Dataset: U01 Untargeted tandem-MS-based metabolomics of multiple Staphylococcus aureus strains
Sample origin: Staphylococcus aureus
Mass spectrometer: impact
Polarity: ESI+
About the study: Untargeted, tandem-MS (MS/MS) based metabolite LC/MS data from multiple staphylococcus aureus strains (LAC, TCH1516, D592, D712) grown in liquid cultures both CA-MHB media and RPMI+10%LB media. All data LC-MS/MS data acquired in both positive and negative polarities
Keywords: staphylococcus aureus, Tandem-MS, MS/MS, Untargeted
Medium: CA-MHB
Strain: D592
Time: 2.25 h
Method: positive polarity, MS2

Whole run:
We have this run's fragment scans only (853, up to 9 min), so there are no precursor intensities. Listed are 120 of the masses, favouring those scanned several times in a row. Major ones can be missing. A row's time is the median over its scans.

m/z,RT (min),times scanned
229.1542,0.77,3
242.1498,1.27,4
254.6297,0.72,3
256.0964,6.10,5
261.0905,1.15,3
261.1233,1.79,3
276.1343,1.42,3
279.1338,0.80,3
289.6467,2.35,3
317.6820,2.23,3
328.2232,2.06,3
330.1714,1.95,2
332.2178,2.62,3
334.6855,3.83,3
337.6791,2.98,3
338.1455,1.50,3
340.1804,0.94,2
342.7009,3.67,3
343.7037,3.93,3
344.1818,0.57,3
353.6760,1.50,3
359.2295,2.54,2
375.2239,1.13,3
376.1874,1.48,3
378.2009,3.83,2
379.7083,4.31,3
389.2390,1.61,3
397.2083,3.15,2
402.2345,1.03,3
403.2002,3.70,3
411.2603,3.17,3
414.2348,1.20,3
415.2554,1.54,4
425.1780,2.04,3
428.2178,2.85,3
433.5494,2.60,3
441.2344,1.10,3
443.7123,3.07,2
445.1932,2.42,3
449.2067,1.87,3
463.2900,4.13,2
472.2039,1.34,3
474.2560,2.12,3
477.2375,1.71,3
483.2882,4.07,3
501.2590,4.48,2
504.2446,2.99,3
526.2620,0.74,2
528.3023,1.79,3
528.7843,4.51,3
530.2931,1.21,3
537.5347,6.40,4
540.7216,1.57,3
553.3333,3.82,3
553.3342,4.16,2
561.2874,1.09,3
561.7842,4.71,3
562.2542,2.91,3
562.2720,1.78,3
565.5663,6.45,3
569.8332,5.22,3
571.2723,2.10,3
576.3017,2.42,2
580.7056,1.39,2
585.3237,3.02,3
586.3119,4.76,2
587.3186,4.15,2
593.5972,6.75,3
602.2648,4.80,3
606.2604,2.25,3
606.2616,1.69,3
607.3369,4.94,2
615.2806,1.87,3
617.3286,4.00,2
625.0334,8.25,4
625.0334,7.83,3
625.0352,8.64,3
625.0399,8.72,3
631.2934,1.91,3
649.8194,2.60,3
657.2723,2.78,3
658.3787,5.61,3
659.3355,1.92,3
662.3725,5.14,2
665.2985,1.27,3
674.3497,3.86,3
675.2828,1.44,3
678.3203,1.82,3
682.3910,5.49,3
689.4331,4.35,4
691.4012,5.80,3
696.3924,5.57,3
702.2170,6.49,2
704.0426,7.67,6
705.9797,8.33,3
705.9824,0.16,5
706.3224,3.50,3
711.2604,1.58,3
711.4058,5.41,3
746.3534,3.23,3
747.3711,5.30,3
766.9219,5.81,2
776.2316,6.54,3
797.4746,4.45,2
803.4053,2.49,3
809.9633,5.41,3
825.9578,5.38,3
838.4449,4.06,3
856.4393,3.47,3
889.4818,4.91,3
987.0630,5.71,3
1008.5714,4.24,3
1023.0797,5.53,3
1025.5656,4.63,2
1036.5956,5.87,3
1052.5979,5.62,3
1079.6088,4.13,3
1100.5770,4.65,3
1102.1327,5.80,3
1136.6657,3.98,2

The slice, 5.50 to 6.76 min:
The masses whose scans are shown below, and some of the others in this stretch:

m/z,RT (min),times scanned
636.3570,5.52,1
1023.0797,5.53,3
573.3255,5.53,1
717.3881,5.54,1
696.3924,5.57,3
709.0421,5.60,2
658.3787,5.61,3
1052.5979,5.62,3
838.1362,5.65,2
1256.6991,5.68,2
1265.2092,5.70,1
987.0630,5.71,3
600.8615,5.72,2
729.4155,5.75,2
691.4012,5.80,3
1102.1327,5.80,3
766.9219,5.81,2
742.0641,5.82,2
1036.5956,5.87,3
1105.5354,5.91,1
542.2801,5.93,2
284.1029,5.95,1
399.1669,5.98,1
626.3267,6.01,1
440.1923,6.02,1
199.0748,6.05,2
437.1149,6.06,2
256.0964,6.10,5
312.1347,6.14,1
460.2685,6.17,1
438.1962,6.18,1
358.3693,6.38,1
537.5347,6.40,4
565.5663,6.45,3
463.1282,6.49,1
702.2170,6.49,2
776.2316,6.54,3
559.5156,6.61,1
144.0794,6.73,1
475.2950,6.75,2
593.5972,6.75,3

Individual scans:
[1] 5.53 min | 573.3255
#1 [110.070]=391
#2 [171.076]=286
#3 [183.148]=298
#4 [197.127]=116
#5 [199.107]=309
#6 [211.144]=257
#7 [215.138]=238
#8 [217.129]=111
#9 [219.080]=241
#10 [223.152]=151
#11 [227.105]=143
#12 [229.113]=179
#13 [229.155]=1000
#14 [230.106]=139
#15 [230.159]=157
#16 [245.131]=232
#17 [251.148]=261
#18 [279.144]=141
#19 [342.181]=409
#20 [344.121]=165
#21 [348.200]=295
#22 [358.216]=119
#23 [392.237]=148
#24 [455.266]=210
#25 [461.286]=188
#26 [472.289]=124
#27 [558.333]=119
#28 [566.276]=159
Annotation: Best ion formula, uncertain: C25H45N6O9+.
Peak assignments: 110.070 C5H8N3+; 171.076 C7H11N2O3+; 183.148 C10H19N2O+; 197.127 C10H17N2O2+; 199.107 C9H15N2O3+; 211.144 C11H19N2O2+; 215.138 C10H19N2O3+; 217.129 C8H17N4O3+; 219.080 C16H11O+; 227.105 C15H15O2+; 229.113 C5H17N4O6+; 229.155 C11H21N2O3+; 245.131 C19H17+; 344.121 C12H18N5O7+; 358.216 C13H32N3O8+; 392.237 C17H34N3O7+; 455.266 C18H39N4O9+

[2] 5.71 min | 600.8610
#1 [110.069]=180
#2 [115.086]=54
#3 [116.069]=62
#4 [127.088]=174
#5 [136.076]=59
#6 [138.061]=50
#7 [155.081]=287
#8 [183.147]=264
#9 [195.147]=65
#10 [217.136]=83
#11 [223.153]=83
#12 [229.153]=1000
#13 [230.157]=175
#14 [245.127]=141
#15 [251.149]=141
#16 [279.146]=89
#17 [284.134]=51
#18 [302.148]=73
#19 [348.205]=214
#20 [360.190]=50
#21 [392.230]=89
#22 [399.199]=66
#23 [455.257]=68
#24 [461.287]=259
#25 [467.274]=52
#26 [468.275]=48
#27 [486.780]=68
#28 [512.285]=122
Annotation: Low-mass fragments fit 116.069 C5H10NO2+, 115.086 C5H11N2O+.

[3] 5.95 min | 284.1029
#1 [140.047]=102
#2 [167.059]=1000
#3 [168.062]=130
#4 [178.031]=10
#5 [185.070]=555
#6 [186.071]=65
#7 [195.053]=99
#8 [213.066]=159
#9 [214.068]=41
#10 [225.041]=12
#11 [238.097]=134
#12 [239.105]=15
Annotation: [M+H]+ of C15H13N3O3; best candidate, uncertain: 2-(9H-pyrido[3,4-b]indole-3-carbonylamino)propanoic acid, CC(NC(=O)c1cc2c(cn1)[nH]c1ccccc12)C(=O)O. Likely class: Indoles and derivatives.
Ranked candidates for C15H13N3O3 [M+H]+: 2-(9H-pyrido[3,4-b]indole-3-carbonylamino)propanoic acid, CC(NC(=O)c1cc2c(cn1)[nH]c1ccccc12)C(=O)O 51%; CC(NC(=O)c1nccc2c1[nH]c1ccccc12)C(=O)O (in silico) 8%; other 41%
Peak assignments: 167.059 C11H7N2+; 185.070 C11H9N2O+ (loss of C4H5NO2); 195.053 C12H7N2O+ (loss of C3H7NO2); 213.066 C12H9N2O2+ (loss of C3H5NO); 238.097 C14H12N3O+ (loss of CH2O2)

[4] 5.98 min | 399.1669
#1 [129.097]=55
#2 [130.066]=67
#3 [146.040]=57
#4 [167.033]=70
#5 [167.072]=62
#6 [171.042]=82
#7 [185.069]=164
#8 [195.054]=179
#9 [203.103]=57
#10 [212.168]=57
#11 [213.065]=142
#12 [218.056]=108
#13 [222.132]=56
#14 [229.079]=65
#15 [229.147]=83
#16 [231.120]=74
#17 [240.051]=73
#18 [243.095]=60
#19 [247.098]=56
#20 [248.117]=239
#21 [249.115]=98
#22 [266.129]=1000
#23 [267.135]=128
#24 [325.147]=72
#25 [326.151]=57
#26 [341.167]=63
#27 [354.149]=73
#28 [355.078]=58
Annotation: Likely formula C20H22N4O5 ([M+H]+, ion C20H23N4O5+). A better scan would help confirm this.
Ranked candidates for C20H22N4O5 [M+H]+: CC(C)C(NC(=O)c1cc2c(cn1)[nH]c1ccccc12)C(=O)NC(CO)C(=O)O (in silico) 18%; other 82%
Peak assignments: 167.033 C8H7O4+; 185.069 C11H9N2O+; 195.054 C12H7N2O+; 203.103 C8H15N2O4+; 213.065 C12H9N2O2+; 218.056 C10H8N3O3+; 229.079 C9H13N2O5+; 243.095 C10H15N2O5+; 248.117 C16H14N3+; 266.129 C16H16N3O+

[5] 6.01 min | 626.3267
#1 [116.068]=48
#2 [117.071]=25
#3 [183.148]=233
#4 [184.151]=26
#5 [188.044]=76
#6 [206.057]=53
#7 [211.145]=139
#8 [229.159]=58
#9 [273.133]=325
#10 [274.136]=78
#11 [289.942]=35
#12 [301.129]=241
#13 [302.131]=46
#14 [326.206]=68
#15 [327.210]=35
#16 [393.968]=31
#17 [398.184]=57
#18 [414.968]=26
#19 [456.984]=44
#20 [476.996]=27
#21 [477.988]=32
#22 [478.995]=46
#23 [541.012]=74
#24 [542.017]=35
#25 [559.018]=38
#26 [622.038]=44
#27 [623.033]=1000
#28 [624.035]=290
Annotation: Likely formula C31H43N7O7 ([M+H]+, ion C31H44N7O7+). Some main peaks are unassigned, so the spectrum may be mixed.

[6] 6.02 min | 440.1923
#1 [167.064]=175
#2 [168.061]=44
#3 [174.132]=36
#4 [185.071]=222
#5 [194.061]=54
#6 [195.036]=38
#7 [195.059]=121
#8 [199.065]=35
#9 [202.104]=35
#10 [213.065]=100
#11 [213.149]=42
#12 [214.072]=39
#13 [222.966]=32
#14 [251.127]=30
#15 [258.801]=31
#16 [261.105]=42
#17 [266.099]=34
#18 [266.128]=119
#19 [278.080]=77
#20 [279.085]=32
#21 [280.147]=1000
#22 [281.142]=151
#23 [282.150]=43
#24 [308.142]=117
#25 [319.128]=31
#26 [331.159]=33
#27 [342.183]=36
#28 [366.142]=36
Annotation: Likely formula C22H25N5O5 ([M+H]+, ion C22H26N5O5+).
Ranked candidates for C22H25N5O5 [M+H]+: CC(C)CC(NC(=O)c1cc2c(cn1)[nH]c1ccccc12)C(=O)NC(CC(N)=O)C(=O)O (in silico) 18%; other 82%
Peak assignments: 168.061 C3H10N3O5+; 185.071 C11H9N2O+; 213.065 C12H9N2O2+; 213.149 C12H21O3+; 266.128 C16H16N3O+; 278.080 C17H12NO3+

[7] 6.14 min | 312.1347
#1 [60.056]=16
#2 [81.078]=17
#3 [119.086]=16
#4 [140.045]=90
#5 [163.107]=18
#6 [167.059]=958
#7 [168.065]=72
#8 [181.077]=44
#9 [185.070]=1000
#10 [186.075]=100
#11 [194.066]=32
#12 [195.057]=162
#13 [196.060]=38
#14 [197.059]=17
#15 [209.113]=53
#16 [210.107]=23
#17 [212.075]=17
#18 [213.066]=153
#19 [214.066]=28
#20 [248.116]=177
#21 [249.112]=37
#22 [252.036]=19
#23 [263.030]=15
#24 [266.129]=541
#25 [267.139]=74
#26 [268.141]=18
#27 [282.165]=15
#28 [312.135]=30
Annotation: [M+H]+ of C17H17N3O3; best candidate, uncertain: CC(C)C(NC(=O)c1cc2c(cn1)[nH]c1ccccc12)C(=O)O.
Ranked candidates for C17H17N3O3 [M+H]+: CC(C)C(NC(=O)c1cc2c(cn1)[nH]c1ccccc12)C(=O)O 57%; CC(C)C(NC(=O)c1nccc2c1[nH]c1ccccc12)C(=O)O (in silico) 5%; other 38%
Peak assignments: 140.045 C5H6N3O2+; 167.059 C11H7N2+; 185.070 C11H9N2O+; 213.066 C12H9N2O2+ (loss of C5H9NO); 248.116 C16H14N3+ (loss of CH2O2 + H2O); 266.129 C16H16N3O+ (loss of CH2O2); 312.135 precursor

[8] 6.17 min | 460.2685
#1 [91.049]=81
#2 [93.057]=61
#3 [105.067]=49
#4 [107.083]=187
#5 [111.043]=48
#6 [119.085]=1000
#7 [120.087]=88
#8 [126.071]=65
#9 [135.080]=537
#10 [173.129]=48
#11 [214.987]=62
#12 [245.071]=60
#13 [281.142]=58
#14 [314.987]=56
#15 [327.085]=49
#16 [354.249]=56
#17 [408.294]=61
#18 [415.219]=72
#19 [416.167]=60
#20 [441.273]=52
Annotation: The ion is C26H38NO6+. A better scan would help confirm this.
Peak assignments: 111.043 C6H7O2+; 119.085 C9H11+; 135.080 C9H11O+

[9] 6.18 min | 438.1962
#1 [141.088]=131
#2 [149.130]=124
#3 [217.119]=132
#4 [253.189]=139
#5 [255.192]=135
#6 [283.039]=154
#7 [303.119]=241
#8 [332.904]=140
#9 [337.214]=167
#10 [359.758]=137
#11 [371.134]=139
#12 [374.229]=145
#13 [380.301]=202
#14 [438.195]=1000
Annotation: Best ion formula, uncertain: C24H30NaO6+. What was isolated is the M+1 isotope of that ion.

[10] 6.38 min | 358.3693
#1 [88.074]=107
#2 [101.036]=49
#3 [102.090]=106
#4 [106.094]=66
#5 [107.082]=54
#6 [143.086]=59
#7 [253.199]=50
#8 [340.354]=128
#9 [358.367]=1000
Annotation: Best ion formula, uncertain: C22H48NO2+.

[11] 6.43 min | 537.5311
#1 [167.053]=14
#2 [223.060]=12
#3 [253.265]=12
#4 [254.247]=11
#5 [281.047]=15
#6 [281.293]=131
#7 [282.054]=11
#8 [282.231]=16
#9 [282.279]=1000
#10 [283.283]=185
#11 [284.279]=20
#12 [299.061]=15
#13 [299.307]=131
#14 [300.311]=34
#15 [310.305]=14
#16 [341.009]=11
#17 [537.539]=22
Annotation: [M+H]+ of C34H68N2O2; a weak lead is N-[2-(hexadecanoylamino)ethyl]hexadecanamide, CCCCCCCCCCCCCCCC(=O)NCCNC(=O)CCCCCCCCCCCCCCC or something close to it. Likely class: Fatty Acyls.
Peak assignments: 281.293 C18H37N2+; 282.279 C18H36NO+; 299.307 C18H39N2O+; 537.539 precursor

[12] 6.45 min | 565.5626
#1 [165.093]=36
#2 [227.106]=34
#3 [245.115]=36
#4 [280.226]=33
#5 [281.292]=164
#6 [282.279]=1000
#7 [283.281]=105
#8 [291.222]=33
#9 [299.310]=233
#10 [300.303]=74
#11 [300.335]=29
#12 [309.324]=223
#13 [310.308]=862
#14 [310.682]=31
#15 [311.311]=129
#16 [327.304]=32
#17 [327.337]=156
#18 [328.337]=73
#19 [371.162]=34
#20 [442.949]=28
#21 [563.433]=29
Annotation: [M+H]+ of C36H72N2O2; probably N-[2-(hexadecanoylamino)ethyl]octadecanamide, CCCCCCCCCCCCCCCCCC(=O)NCCNC(=O)CCCCCCCCCCCCCCC or a near isomer. Likely class: Fatty Acyls.
Peak assignments: 281.292 C18H37N2+; 282.279 C18H36NO+; 309.324 C20H41N2+; 310.308 C20H40NO+; 327.337 C20H43N2O+

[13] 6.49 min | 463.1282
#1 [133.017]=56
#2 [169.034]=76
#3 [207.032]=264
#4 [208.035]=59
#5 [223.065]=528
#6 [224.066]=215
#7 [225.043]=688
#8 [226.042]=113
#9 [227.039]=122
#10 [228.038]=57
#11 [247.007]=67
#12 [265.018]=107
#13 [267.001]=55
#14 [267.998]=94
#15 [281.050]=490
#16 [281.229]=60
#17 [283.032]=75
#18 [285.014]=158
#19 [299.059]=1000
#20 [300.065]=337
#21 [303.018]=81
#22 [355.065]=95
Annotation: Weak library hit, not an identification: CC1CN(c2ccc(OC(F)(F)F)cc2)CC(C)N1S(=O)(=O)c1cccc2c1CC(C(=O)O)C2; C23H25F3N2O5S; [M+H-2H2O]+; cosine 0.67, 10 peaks.

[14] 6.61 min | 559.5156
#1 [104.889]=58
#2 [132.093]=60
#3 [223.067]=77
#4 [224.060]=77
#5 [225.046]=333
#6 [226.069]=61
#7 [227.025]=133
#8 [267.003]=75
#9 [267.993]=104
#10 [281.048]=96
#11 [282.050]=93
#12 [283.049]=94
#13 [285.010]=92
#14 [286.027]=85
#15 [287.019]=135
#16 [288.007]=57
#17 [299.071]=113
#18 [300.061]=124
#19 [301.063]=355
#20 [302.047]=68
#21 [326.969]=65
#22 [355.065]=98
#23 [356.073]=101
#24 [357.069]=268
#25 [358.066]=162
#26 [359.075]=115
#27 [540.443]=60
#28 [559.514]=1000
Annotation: The ion is C34H68N2NaO2+. Another ion of the same compound would help confirm this.

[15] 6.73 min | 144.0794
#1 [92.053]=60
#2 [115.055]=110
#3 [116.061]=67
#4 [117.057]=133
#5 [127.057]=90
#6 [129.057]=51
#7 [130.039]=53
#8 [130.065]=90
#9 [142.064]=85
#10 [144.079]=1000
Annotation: Best ion formula, uncertain: C10H10N+.
Peak assignments: 115.055 C9H7+ (loss of CH3N); 130.065 C9H8N+ (loss of CH2); 144.079 precursor

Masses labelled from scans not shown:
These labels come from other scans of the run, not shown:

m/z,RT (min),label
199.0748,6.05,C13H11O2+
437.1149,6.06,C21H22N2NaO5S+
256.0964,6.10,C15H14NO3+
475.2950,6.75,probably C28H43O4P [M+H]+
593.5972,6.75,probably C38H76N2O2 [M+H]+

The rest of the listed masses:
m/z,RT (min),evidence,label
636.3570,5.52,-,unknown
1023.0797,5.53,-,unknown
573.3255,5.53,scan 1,tentatively C25H45N6O9+
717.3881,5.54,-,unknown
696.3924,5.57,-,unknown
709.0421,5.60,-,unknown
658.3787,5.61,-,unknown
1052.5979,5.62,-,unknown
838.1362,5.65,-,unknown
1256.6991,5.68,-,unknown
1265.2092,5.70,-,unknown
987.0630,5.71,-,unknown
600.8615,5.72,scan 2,unknown
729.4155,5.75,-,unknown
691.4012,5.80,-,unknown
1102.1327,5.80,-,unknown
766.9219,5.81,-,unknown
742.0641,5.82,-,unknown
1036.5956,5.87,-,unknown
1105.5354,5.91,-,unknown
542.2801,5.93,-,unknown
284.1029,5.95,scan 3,"tentatively 2-(9H-pyrido[3,4-b]indole-3-carbonylamino)propanoic acid, C15H13N3O3 [M+H]+"
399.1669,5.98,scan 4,probably C20H22N4O5 [M+H]+
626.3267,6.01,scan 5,probably C31H43N7O7 [M+H]+ (the spectrum may be mixed)
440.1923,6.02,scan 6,probably C22H25N5O5 [M+H]+
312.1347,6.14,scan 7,"tentatively CC(C)C(NC(=O)c1cc2c(cn1)[nH]c1ccccc12)C(=O)O, C17H17N3O3 [M+H]+"
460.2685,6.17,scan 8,probably C26H38NO6+
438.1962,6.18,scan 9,perhaps an isotope peak of C24H30NaO6+
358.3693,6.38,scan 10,tentatively C22H48NO2+
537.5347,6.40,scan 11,"tentatively N-[2-(hexadecanoylamino)ethyl]hexadecanamide or an isomer, C34H68N2O2 [M+H]+, usually a lab contaminant"
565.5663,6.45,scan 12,"likely N-[2-(hexadecanoylamino)ethyl]octadecanamide or an isomer, C36H72N2O2 [M+H]+, usually a lab contaminant"
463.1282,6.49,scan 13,unknown
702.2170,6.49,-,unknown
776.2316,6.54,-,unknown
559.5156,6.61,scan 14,probably C34H68N2NaO2+
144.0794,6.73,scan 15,tentatively C10H10N+